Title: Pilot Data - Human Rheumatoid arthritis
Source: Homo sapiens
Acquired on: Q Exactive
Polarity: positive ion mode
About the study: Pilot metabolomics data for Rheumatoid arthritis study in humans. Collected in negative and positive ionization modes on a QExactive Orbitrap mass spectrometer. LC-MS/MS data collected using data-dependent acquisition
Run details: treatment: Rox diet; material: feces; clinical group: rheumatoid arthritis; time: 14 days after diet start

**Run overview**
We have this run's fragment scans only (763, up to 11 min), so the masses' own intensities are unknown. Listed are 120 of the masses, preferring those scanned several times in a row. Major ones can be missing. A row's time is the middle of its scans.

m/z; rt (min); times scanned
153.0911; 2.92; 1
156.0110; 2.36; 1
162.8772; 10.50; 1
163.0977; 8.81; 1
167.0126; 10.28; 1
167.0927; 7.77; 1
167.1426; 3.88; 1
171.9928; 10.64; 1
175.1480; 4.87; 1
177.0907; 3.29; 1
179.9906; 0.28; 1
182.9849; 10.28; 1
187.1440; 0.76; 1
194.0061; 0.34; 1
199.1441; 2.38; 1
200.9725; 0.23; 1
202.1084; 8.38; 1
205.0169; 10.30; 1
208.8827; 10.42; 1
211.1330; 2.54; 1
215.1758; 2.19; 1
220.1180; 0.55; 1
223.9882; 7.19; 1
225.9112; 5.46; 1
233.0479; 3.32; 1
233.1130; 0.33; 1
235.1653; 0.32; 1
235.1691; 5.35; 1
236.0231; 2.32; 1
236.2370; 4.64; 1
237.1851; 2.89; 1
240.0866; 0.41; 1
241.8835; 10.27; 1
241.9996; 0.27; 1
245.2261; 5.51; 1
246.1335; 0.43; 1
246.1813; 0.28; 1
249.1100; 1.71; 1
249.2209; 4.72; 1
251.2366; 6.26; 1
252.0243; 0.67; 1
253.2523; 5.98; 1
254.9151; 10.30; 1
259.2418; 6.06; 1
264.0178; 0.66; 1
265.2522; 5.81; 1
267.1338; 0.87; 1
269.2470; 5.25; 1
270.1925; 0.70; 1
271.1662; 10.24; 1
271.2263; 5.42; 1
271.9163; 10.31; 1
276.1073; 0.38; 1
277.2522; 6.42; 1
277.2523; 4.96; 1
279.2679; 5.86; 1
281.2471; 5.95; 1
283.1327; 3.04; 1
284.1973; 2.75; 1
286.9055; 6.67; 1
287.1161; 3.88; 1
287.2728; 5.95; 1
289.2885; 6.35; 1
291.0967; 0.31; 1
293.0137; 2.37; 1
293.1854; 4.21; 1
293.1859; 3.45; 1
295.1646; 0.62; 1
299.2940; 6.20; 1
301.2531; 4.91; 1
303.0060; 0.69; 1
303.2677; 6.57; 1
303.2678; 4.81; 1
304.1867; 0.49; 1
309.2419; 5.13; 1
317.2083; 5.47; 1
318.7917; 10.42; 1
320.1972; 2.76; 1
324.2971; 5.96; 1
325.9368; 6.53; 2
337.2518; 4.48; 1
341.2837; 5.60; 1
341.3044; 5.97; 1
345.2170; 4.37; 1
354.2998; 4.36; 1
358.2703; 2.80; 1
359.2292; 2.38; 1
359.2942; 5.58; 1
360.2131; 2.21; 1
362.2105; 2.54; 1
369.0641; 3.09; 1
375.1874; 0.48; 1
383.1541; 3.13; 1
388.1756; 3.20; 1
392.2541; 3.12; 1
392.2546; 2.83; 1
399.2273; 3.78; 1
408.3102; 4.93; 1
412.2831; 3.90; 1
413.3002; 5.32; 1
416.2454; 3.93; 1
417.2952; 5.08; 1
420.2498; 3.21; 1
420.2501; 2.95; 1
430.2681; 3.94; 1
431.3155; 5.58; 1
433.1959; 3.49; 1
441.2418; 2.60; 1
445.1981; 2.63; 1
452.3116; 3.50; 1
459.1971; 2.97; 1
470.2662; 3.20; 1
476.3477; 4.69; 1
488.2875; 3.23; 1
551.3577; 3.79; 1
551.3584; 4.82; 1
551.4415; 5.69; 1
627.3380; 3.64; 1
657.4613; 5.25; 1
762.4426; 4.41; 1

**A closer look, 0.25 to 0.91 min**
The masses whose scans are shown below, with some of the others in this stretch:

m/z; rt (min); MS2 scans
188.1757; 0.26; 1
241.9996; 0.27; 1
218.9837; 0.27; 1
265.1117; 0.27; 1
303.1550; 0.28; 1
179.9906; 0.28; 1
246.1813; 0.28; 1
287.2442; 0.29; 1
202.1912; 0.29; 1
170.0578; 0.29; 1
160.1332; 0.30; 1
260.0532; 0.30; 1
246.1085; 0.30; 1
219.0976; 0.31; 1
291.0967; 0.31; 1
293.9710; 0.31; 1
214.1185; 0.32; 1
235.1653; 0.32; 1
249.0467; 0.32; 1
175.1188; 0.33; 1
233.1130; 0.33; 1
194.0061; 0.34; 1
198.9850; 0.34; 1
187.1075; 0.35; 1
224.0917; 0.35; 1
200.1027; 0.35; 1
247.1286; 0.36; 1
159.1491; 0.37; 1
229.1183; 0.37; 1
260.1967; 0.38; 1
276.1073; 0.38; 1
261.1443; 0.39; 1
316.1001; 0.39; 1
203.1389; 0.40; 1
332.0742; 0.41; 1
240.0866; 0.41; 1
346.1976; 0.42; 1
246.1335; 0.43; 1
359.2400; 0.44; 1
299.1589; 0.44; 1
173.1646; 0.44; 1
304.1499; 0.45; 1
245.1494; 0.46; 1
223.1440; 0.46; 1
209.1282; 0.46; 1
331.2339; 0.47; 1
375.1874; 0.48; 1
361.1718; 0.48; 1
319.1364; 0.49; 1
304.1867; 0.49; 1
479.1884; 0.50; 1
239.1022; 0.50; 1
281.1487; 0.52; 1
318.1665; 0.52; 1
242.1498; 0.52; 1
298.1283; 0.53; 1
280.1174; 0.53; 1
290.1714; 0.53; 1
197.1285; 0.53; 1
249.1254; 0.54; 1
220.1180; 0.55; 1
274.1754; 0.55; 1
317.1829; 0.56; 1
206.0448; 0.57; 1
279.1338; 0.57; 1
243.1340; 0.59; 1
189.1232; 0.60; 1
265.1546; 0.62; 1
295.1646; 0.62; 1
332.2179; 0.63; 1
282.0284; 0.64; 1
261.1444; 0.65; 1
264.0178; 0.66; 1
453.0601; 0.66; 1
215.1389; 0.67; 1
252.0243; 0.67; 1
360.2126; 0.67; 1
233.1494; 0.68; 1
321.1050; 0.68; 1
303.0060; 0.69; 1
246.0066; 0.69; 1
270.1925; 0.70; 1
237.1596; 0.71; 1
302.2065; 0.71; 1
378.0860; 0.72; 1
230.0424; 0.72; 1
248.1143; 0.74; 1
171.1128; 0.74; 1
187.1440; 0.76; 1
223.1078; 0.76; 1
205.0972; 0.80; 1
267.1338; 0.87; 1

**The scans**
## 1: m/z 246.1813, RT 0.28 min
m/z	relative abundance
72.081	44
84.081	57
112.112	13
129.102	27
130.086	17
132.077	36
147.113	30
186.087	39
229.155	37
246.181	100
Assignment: Fragment formulas: 229.155 C11H21N2O3+, 132.077 C4H10N3O2+, 84.081 C5H10N+, 72.081 C4H10N+. C11H24N3O3+; most likely C11H23N3O3 as [M+H]+. No structure assigned. Class: Carboxylic acids and derivatives.
Ranked candidates for C11H23N3O3 [M+H]+:
  45% N8-succinylspermidine, NCCCNCCCCNC(=O)CCC(=O)O
  55% none of these

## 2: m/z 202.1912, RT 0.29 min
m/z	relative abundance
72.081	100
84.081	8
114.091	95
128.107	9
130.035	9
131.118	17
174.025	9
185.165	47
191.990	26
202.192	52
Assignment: Fragment formulas: 114.091 C6H12NO+, 72.081 C4H10N+. C10H24N3O+; most likely C10H23N3O as [M+H]+. No structure assigned.
Ranked candidates for C10H23N3O [M+H]+:
  19% N-[4-(4-aminobutylamino)butyl]acetamide, CC(=O)NCCCCNCCCCN
  9% N-[3-(4-aminobutylamino)propyl]propanamide, CCC(=O)NCCCNCCCCN (in silico)
  72% none of these

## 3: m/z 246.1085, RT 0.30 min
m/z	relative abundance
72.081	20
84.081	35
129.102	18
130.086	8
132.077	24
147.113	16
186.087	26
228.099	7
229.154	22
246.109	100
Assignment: Fragment formulas: 186.087 C7H12N3O3+, 132.077 C4H10N3O2+, 84.081 C5H10N+. Ion formula C9H16N3O5+; adduct and structure open.

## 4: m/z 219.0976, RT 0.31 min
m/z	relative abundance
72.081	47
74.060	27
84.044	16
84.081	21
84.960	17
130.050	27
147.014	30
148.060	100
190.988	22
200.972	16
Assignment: Fragments: 148.060 C5H10NO4+, 130.050 C5H8NO3+, 74.060 C3H8NO+, 72.081 C4H10N+. C8H15N2O5+; most likely C8H14N2O5 as [M+H]+. No structure assigned. Class: Carboxylic acids and derivatives.
Ranked candidates for C8H14N2O5 [M+H]+:
  47% Alanine glutamate, CC(N)C(=O)NC(CCC(=O)O)C(=O)O
  53% none of these

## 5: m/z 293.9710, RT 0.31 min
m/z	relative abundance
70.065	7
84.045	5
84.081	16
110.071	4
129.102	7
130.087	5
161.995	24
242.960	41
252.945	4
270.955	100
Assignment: Small ions: 84.081 C5H10N+, 70.065 C4H8N+. Possible markers: 84.081 (lysine or pipecolate immonium). No formula scored well. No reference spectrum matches.

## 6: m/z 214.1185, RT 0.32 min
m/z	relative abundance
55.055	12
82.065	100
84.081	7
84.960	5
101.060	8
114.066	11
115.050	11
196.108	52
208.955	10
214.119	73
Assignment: Fragment formulas: 196.108 C9H14N3O2+, 82.065 C5H8N+. Ion formula C9H16N3O3+; adduct and structure open.

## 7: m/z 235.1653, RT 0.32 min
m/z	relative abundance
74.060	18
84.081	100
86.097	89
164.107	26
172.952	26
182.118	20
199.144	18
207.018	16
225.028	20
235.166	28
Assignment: Fragment formulas: 199.144 C10H19N2O2+, 182.118 C10H16NO2+, 164.107 C10H14NO+, 86.097 C5H12N+, 84.081 C5H10N+, 74.060 C3H8NO+. C10H23N2O4+; most likely C10H22N2O4 as [M+H]+. No structure assigned.
Ranked candidates for C10H22N2O4 [M+H]+:
  30% 1-(5-aminopentylamino)-3,4,5-trihydroxypentan-2-one, NCCCCCNCC(=O)C(O)C(O)CO
  70% none of these

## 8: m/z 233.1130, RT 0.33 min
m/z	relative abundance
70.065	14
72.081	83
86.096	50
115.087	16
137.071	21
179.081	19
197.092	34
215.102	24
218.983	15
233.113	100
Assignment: Fragment formulas: 197.092 C9H13N2O3+, 86.096 C5H12N+, 72.081 C4H10N+. C9H17N2O5+; most likely C9H16N2O5 as [M+H]+. No structure assigned.

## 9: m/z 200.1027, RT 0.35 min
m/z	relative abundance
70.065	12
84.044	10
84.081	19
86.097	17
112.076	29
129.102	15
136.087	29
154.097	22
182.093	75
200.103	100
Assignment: Assigned ions: 182.093 C8H12N3O2+, 112.076 C6H10NO+. Best ion formula, uncertain: C8H14N3O3+.
Ranked candidates for C8H13N3O3 [M+H]+:
  11% 2-(2-hydroxyethylamino)-3-(1H-imidazol-5-yl)propanoic acid, O=C(O)C(Cc1cnc[nH]1)NCCO
  8% 4-(2-imino-3-methyl-5-oxoimidazolidin-1-yl)butanoic acid, CN1CC(=O)N(CCCC(=O)O)C1=N
  81% none of these

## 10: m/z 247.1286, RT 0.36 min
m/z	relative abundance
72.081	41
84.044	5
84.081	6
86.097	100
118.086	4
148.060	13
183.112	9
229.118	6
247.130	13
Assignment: Fragments: 148.060 C5H10NO4+, 86.097 C5H12N+, 72.081 C4H10N+. Likely Val-Glu, CC(C)C(N)C(=O)NC(CCC(=O)O)C(=O)O or a close isomer (C10H18N2O5, [M+H]+). Class: Carboxylic acids and derivatives.

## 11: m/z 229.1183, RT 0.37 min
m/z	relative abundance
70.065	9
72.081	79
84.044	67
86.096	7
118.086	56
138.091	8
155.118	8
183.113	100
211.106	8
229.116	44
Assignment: Elutes with scan 10, and together they fit one molecule, C10H18N2O5, as [M+H]+ there and [M+H-H2O]+ here. The ion is then C10H17N2O4+.
Ranked candidates for C10H16N2O4 [M+H]+:
  29% Pyroglutamylvaline, CC(C)C(NC(=O)C1CCC(=O)N1)C(=O)O
  7% 3-(3,6-dioxo-5-propan-2-ylpiperazin-2-yl)propanoic acid, CC(C)C1NC(=O)C(CCC(=O)O)NC1=O
  64% none of these

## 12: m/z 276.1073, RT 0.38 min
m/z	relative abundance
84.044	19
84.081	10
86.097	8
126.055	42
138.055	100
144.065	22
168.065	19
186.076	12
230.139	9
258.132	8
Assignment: Mass differences fit C5H8O4 to 144.065. Fragment formulas: 168.065 C8H10NO3+, 144.065 C6H10NO3+, 138.055 C7H8NO2+, 126.055 C6H8NO2+. Likely N-Acetylmuramic Acid, CC(=O)NC1C(O)OC(CO)C(O)C1OC(C)C(=O)O (C11H19NO8, [M+H-H2O]+). Class: Organooxygen compounds.
Ranked candidates:
  71% N-Acetylmuramic Acid, CC(=O)NC1C(O)OC(CO)C(O)C1OC(C)C(=O)O as [M+H-H2O]+
  17% CC(O)=NC1C2OCC(O2)C(O)C1OC(C)C(=O)O as [M+H]+
  12% none of these

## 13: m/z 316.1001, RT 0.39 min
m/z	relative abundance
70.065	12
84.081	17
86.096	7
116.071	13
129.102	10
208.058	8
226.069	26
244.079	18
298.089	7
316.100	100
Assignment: Mass differences fit H2O to 298.089. Assigned ions: 244.079 C8H15NNaO6+, 226.069 C8H13NNaO5+, 208.058 C8H11NNaO4+, 116.071 C5H10NO2+, 84.081 C5H10N+, 70.065 C4H8N+. Likely N-Acetylmuramic Acid, CC(=O)NC1C(O)OC(CO)C(O)C1OC(C)C(=O)O (C11H19NO8, [M+Na]+). Class: Organooxygen compounds.
Ranked candidates for C11H19NO8 [M+Na]+:
  85% N-Acetylmuramic Acid, CC(=O)NC1C(O)OC(CO)C(O)C1OC(C)C(=O)O
  15% none of these

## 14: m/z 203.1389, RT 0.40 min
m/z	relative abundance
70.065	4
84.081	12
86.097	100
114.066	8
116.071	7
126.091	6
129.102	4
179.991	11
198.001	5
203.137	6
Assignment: Assigned product ions: 129.102 C6H13N2O+, 126.091 C7H12NO+, 116.071 C5H10NO2+, 86.097 C5H12N+, 84.081 C5H10N+, 70.065 C4H8N+. C9H19N2O3+; most likely C9H18N2O3 as [M+H]+. No structure assigned. Class: Carboxylic acids and derivatives.
Ranked candidates for C9H18N2O3 [M+H]+:
  13% Ala-Ile, CCC(C)C(NC(=O)C(C)N)C(=O)O
  4% Ala-Leu, CC(C)CC(NC(=O)C(C)N)C(=O)O
  83% none of these

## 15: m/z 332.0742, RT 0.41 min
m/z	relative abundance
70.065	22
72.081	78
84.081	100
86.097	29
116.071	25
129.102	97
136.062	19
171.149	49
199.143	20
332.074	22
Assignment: Appears at about the same time as scan 13, and the two masses fit one molecule, C11H19NO8, as [M+Na]+ there and [M+K]+ here. From this scan alone: Small ions: 129.102 C6H13N2O+, 116.071 C5H10NO2+, 86.097 C5H12N+, 84.081 C5H10N+, 72.081 C4H10N+. Possible markers: 86.097 (leucine or isoleucine immonium), 84.081 (lysine or pipecolate immonium). No formula scored well. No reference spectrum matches.

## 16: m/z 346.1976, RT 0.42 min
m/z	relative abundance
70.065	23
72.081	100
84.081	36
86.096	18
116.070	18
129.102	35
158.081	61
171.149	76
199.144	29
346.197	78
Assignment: Assigned product ions: 171.149 C9H19N2O+, 158.081 C7H12NO3+, 84.081 C5H10N+, 72.081 C4H10N+. C15H28N3O6+; most likely C15H27N3O6 as [M+H]+. No structure assigned.
Ranked candidates for C15H27N3O6 [M+H]+:
  13% Val-Val-Glu, CC(C)C(N)C(=O)NC(C(=O)NC(CCC(=O)O)C(=O)O)C(C)C
  3% Val-Glu-Val, CC(C)C(N)C(=O)NC(CCC(=O)O)C(=O)NC(C(=O)O)C(C)C
  84% none of these

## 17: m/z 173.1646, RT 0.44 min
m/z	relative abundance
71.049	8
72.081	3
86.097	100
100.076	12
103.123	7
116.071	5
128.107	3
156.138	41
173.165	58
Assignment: Assigned ions: 156.138 C9H18NO+, 100.076 C5H10NO+, 86.097 C5H12N+, 71.049 C4H7O+. C9H21N2O+; most likely C9H20N2O as [M+H]+. No structure assigned. Class: Carboximidic acids and derivatives.
Ranked candidates for C9H20N2O [M+H]+:
  11% N-(5-aminopentyl)butanamide, CCCC(=O)NCCCCCN (in silico)
  5% N-(5-aminopentyl)-2-methylpropanamide, CC(C)C(=O)NCCCCCN
  84% none of these

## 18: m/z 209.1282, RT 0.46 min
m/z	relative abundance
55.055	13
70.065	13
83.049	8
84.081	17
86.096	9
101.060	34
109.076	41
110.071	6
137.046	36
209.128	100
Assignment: Best ion formula, uncertain: C11H17N2O2+. This spectrum alone may not be enough to confirm it.
Ranked candidates for C11H17N2O2 [M]+:
  7% Cc1cc[n+](CCCCC(=O)O)c(N)c1 (in silico)
  4% Cc1ccc(N)[n+](CCCCC(=O)O)c1 (in silico)
  3% Cc1ccc[n+](CCCCC(=O)O)c1N (in silico)
  86% none of these

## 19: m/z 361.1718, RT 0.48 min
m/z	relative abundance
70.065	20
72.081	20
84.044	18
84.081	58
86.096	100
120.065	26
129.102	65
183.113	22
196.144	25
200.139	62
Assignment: Fragment formulas: 200.139 C9H18N3O2+, 129.102 C6H13N2O+, 86.096 C5H12N+, 84.081 C5H10N+. C14H25N4O7+; most likely C14H24N4O7 as [M+H]+. No structure assigned.

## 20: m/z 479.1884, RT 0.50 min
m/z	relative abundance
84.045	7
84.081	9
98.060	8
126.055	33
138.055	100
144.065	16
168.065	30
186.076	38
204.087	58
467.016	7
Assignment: Assigned product ions: 204.087 C8H14NO5+, 186.076 C8H12NO4+, 138.055 C7H8NO2+, 126.055 C6H8NO2+. Likely (NAG)(NAM)-None, CC(=O)NC1C(OC2C(CO)OC(O)C(NC(C)=O)C2OC(C)C(=O)O)OC(CO)C(O)C1O or a close isomer (C19H32N2O13, [M+H-H2O]+). Class: Organooxygen compounds.
Ranked candidates:
  48% (NAG)(NAM)-None, CC(=O)NC1C(OC2C(CO)OC(O)C(NC(C)=O)C2OC(C)C(=O)O)OC(CO)C(O)C1O as [M+H-H2O]+
  7% (NAG)(anNAM)-None, CC(=O)NC1C(OC2C3COC(O3)C(NC(C)=O)C2OC(C)C(=O)O)OC(CO)C(O)C1O as [M+H]+
  7% beta-MurNAc-(1->4)-GlcpNAc, CC(=O)NC1C(O)OC(CO)C(OC2OC(CO)C(O)C(OC(C)C(=O)O)C2NC(C)=O)C1O as [M+H-H2O]+
  3% CC(=O)NC1C(OC(=O)C(C)OC2C(O)C(CO)OC(O)C2NC(C)=O)OC(CO)C(O)C1O as [M+H-H2O]+
  35% none of these

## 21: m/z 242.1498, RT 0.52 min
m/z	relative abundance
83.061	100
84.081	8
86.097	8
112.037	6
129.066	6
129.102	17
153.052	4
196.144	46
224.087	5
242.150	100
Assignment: Assigned ions: 196.144 C10H18N3O+, 129.102 C6H13N2O+, 83.061 C4H7N2+. Ion formula C11H20N3O3+; adduct and structure open. Class: Carboxylic acids and derivatives.

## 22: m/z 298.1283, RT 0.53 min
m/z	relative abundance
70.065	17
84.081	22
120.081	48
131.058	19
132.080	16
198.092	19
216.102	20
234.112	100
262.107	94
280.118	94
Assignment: Assigned ions: 280.118 C14H18NO5+, 262.107 C14H16NO4+, 234.112 C13H16NO3+. C14H20NO6+; most likely C14H19NO6 as [M+H]+. No structure assigned. Class: Carboxylic acids and derivatives.
Ranked candidates for C14H19NO6 [M+H]+:
  24% O=C(O)C(Cc1ccccc1)NCC1(O)OCC(O)C1O
  19% O=C(O)C(Cc1ccccc1)NCC(=O)C(O)C(O)CO
  57% none of these

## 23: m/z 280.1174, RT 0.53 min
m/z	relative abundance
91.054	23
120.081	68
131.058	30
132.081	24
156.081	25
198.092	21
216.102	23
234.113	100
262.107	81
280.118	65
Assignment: Elutes with scan 22, and together they fit one molecule, C14H19NO6, as [M+H]+ there and [M+H-H2O]+ here. So this ion is probably C14H18NO5+.

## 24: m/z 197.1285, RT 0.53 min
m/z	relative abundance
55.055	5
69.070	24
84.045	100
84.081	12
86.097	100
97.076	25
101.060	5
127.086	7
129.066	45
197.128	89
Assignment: Assigned ions: 129.066 C5H9N2O2+, 86.097 C5H12N+, 84.045 C4H6NO+. Ion formula C10H17N2O2+; adduct and structure open. Class: Carboxylic acids and derivatives.

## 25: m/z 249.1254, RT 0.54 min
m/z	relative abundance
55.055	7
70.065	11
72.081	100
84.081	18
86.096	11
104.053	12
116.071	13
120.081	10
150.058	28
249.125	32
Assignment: Diagnostic: 72.081 valine immonium. [M+H]+ of C10H20N2O3S; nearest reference CSCCC(NC(=O)C(N)C(C)C)C(=O)O, or a close isomer. (Organic acids and derivatives / Carboxylic acids and derivatives)

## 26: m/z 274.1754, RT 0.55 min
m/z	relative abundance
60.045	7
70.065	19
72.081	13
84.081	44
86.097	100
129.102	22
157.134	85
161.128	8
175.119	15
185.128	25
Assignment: Assigned product ions: 157.134 C8H17N2O+, 86.097 C5H12N+. C12H24N3O4+; most likely C12H23N3O4 as [M+H]+. No structure assigned. Class: Polypeptides.
Ranked candidates for C12H23N3O4 [M+H]+:
  15% Ile-Ala-Ala, CCC(C)C(N)C(=O)NC(C)C(=O)NC(C)C(=O)O
  11% Leu-Ala-Ala, CC(C)CC(N)C(=O)NC(C)C(=O)NC(C)C(=O)O
  74% none of these

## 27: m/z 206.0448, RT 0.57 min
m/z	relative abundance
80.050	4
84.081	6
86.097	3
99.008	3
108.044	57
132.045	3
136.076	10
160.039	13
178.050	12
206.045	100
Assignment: Peaks explained: 160.039 C9H6NO2+, 108.044 C6H6NO+. Ion formula C10H8NO4+; adduct and structure open.

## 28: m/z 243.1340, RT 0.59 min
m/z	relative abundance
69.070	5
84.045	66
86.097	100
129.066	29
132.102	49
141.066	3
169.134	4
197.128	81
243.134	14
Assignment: Fragment formulas: 197.128 C10H17N2O2+, 132.102 C6H14NO2+, 129.066 C5H9N2O2+, 86.097 C5H12N+, 84.045 C4H6NO+, 69.070 C5H9+. Level 3: related to the [M+H]+ ion of Pyroglutamylvaline, CC(C)C(NC(=O)C1CCC(=O)N1)C(=O)O, with +CH2 (+14.0157 Da). So [M+H]+ of C11H18N2O4. Most simply one more CH2 (methylated form or homolog), position undetermined. The formula is firmer than the structure.

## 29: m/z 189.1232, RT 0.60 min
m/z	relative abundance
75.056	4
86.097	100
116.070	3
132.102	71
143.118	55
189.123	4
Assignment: Fragment formulas: 143.118 C7H15N2O+, 132.102 C6H14NO2+, 86.097 C5H12N+, 75.056 C2H7N2O+. C8H17N2O3+; most likely C8H16N2O3 as [M+H]+. No structure assigned. Class: Carboxylic acids and derivatives.
Ranked candidates for C8H16N2O3 [M+H]+:
  16% Gly-Ile, CCC(C)C(NC(=O)CN)C(=O)O
  12% Gly-Leu, CC(C)CC(NC(=O)CN)C(=O)O
  72% none of these

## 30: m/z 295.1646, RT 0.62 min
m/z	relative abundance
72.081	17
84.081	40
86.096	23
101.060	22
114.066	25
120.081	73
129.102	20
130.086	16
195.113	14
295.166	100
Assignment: Fragments: 120.081 C8H10N+, 84.081 C5H10N+. Ion formula C15H23N2O4+; adduct and structure open.
Ranked candidates for C15H22N2O4 [M+H]+:
  11% NCCCCC(NC(Cc1ccccc1)C(=O)O)C(=O)O
  89% none of these

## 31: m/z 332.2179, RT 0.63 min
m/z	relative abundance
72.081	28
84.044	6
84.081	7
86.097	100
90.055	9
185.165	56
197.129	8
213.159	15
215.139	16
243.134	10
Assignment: Assigned ions: 243.134 C11H19N2O4+, 215.139 C10H19N2O3+, 213.159 C11H21N2O2+, 185.165 C10H21N2O+, 86.097 C5H12N+, 72.081 C4H10N+. C15H30N3O5+; most likely C15H29N3O5 as [M+H]+. No structure assigned.
Ranked candidates for C15H29N3O5 [M+H]+:
  9% Leu-Val-Thr, CC(C)CC(N)C(=O)NC(C(=O)NC(C(=O)O)C(C)O)C(C)C
  3% Ile-Val-Thr, CCC(C)C(N)C(=O)NC(C(=O)NC(C(=O)O)C(C)O)C(C)C
  88% none of these

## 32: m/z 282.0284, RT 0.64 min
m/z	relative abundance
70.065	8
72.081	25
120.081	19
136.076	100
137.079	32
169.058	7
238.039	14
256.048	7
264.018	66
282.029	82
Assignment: Mass differences fit H2O to 264.018, CO2 to 238.039. Small ions: 72.081 C4H10N+, 70.065 C4H8N+. No formula scored well. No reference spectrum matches.

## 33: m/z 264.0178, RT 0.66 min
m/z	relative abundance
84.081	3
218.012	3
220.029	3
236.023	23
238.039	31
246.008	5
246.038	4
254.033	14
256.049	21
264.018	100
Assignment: Mass differences fit H2O to 246.008, CO to 236.023. No formula scored well. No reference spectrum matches.

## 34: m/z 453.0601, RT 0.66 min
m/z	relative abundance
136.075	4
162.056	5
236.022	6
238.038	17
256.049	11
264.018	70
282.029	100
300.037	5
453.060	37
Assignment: Formula candidates: C18H17N2O10S+, score 0.59. If right, neutral C18H16N2O10S, [M+H]+. If C18H17N2O10S+: fragments: 282.029 C8H12NO8S+, 264.018 C8H10NO7S+, 236.022 C7H10NO6S+. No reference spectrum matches.

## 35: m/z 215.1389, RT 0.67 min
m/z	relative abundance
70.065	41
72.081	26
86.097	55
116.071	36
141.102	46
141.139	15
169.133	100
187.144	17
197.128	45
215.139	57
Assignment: Fragments: 169.133 C9H17N2O+, 86.097 C5H12N+. Ion formula C10H19N2O3+; adduct and structure open.

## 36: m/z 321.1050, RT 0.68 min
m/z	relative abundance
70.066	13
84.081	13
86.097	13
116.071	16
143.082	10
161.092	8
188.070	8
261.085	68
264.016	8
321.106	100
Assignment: Mass differences fit C2H4O2 to 261.085. Best ion formula, uncertain: C13H18N2NaO6+. Another ion of the same compound would help confirm this.

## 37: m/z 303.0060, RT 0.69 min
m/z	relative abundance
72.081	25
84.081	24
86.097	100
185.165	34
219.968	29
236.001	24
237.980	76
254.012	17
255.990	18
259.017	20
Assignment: Mass differences fit CO2 to 259.017. Small ions: 86.097 C5H12N+, 84.081 C5H10N+, 72.081 C4H10N+. Possible markers: 86.097 (leucine or isoleucine immonium), 84.081 (lysine or pipecolate immonium). No formula scored well. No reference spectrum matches.

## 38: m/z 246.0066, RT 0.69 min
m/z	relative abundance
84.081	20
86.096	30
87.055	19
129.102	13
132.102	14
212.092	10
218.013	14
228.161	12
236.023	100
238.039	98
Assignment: Mass differences fit CO to 218.013. No formula scored well. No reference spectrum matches.

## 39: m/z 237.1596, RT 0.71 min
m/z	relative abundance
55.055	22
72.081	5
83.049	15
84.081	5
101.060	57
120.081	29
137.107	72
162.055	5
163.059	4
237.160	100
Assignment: Assigned product ions: 137.107 C8H13N2+, 120.081 C8H10N+, 101.060 C5H9O2+, 55.055 C4H7+. Ion formula C13H21N2O2+; adduct and structure open.

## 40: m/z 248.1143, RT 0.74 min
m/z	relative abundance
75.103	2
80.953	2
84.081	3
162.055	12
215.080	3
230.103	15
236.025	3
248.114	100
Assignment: Fragment formulas: 230.103 C11H12N5O+, 162.055 C9H8NO2+, 84.081 C5H10N+. Best ion formula, uncertain: C11H14N5O2+.
Ranked candidates for C11H15N5O3 [M+H-H2O]+:
  18% Galidesivir, N=c1[nH]cnc2c(C3NC(CO)C(O)C3O)c[nH]c12
  82% none of these

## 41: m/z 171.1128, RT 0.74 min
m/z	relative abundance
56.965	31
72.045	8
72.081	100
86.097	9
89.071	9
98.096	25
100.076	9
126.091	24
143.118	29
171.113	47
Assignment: Mass differences fit CO to 143.118, CH3NO to 126.091. Assigned ions: 143.118 C7H15N2O+, 72.081 C4H10N+. C8H15N2O2+; most likely C8H14N2O2 as [M+H]+. No structure assigned. Class: Carboxylic acids and derivatives.
Ranked candidates for C8H14N2O2 [M+H]+:
  42% 2-methyl-5-propan-2-yl-2,5-dihydropyrazine-3,6-diol, CC1N=C(O)C(C(C)C)N=C1O
  7% 3-methyl-6-propylpiperazine-2,5-dione, CCCC1NC(=O)C(C)NC1=O
  3% 2-(2-hydroxyethyl)-4-propyl-1,4-dihydroimidazol-5-one, CCCC1N=C(CCO)NC1=O
  48% none of these

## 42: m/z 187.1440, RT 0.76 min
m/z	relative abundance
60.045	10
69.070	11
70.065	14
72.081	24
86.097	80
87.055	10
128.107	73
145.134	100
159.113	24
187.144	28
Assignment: The precursor loses C2H2O (ketene) to 145.134. Level 3: C9H18N2O2 | [M+H]+ | N-(5-acetamidopentyl)acetamide or isomer | O=C(C)NCCCCCNC(C)=O. Compound class: Carboxylic acids and derivatives.

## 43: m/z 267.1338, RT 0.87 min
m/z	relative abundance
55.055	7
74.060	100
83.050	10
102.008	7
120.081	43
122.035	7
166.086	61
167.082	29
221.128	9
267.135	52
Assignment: Assigned ions: 167.082 C8H11N2O2+, 166.086 C9H12NO2+, 120.081 C8H10N+, 74.060 C3H8NO+. Likely H-Thr-Phe-OH, CC(O)C(N)C(=O)NC(Cc1ccccc1)C(=O)O or a close isomer (C13H18N2O4, [M+H]+). Class: Carboxylic acids and derivatives.

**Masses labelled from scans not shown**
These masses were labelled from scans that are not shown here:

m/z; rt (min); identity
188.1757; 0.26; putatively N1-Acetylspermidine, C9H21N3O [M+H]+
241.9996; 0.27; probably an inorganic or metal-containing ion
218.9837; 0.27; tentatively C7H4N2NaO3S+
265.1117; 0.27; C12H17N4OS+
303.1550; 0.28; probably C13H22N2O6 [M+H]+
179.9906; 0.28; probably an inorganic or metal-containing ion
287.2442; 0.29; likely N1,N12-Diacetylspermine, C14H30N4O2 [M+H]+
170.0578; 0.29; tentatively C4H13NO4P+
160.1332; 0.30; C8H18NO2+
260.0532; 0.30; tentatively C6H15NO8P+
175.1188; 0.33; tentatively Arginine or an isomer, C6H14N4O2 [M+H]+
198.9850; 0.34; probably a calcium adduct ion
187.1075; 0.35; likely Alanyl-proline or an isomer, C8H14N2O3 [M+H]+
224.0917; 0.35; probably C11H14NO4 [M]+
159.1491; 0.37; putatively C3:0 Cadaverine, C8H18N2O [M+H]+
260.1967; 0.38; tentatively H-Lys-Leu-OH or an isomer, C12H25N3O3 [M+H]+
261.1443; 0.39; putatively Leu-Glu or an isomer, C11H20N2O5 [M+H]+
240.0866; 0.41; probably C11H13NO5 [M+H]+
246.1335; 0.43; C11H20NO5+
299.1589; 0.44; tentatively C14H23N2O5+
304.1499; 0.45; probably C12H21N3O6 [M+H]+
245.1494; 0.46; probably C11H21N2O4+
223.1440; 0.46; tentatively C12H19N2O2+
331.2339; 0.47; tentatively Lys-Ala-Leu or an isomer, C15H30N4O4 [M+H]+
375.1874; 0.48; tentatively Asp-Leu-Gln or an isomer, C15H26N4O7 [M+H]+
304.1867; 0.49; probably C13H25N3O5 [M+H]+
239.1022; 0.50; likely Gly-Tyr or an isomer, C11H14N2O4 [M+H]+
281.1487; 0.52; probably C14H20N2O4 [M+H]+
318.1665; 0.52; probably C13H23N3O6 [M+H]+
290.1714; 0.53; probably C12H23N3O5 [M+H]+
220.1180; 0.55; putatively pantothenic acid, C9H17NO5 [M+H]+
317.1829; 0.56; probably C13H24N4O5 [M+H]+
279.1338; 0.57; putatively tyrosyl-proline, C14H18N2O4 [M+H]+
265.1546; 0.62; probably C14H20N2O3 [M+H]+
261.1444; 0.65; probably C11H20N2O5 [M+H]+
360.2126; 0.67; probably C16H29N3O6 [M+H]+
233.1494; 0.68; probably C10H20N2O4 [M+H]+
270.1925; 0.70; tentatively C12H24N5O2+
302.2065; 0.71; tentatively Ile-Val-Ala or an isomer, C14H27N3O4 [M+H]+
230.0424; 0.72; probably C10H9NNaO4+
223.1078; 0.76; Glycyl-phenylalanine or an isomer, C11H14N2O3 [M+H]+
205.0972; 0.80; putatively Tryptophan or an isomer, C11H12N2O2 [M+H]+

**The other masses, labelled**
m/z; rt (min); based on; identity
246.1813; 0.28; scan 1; probably C11H23N3O3 [M+H]+
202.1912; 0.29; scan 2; probably C10H23N3O [M+H]+
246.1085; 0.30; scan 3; C9H16N3O5+
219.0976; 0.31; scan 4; probably C8H14N2O5 [M+H]+
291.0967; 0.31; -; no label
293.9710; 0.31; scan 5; no label
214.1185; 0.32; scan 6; C9H16N3O3+
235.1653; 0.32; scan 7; probably C10H22N2O4 [M+H]+
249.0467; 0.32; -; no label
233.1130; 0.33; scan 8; probably C9H16N2O5 [M+H]+
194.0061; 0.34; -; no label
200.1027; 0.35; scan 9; tentatively C8H14N3O3+
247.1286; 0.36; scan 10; likely Val-Glu or an isomer, C10H18N2O5 [M+H]+
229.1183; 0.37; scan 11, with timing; probably [M+H-H2O]+ of the molecule that gives 247.1286 (likely Val-Glu or an isomer)
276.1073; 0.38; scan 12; likely N-Acetylmuramic Acid, C11H19NO8 [M+H-H2O]+
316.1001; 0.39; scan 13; likely N-Acetylmuramic Acid, C11H19NO8 [M+Na]+
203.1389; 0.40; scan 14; probably C9H18N2O3 [M+H]+
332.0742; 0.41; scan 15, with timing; probably [M+K]+ of the molecule that gives 316.1001 (likely N-Acetylmuramic Acid)
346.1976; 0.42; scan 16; probably C15H27N3O6 [M+H]+
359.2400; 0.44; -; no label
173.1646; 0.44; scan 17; probably C9H20N2O [M+H]+
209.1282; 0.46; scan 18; tentatively C11H17N2O2+
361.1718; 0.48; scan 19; probably C14H24N4O7 [M+H]+
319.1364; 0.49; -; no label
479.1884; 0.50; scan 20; likely (NAG)(NAM)-None or an isomer, C19H32N2O13 [M+H-H2O]+
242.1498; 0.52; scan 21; C11H20N3O3+
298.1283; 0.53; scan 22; probably C14H19NO6 [M+H]+
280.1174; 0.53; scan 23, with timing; probably [M+H-H2O]+ of the molecule that gives 298.1283 (C14H19NO6)
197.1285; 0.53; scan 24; C10H17N2O2+
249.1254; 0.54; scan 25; tentatively CSCCC(NC(=O)C(N)C(C)C)C(=O)O or an isomer, C10H20N2O3S [M+H]+
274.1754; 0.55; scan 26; probably C12H23N3O4 [M+H]+
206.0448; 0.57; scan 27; C10H8NO4+
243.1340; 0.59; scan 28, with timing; probably [M+H-H2O]+ of the molecule that gives 261.1444 (C11H20N2O5)
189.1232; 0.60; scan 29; probably C8H16N2O3 [M+H]+
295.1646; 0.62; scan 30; C15H23N2O4+
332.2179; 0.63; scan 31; probably C15H29N3O5 [M+H]+
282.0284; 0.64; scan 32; no label
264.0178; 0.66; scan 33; no label
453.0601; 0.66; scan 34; no label
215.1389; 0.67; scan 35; C10H19N2O3+
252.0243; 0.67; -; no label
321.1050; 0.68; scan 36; tentatively C13H18N2NaO6+
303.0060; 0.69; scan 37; no label
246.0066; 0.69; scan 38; no label
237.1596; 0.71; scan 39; C13H21N2O2+
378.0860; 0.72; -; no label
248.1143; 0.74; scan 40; tentatively C11H14N5O2+
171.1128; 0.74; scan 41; probably C8H14N2O2 [M+H]+
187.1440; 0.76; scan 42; tentatively N-(5-acetamidopentyl)acetamide or an isomer, C9H18N2O2 [M+H]+
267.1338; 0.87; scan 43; likely H-Thr-Phe-OH or an isomer, C13H18N2O4 [M+H]+

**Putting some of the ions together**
- At 0.36 min, 2 masses probably come from one molecule, likely Val-Glu or an isomer (C10H18N2O5): 247.1286 [M+H]+ and 229.1183 [M+H-H2O]+.
- At 0.39 min, 2 masses probably come from one molecule, likely N-Acetylmuramic Acid (C11H19NO8): 316.1001 [M+Na]+ and 332.0742 [M+K]+.
- At 0.53 min, 2 masses probably come from one molecule, C14H19NO6: 298.1283 [M+H]+ and 280.1174 [M+H-H2O]+.
- At 0.65 min, 2 masses probably come from one molecule, C11H20N2O5: 261.1444 [M+H]+ and 243.1340 [M+H-H2O]+.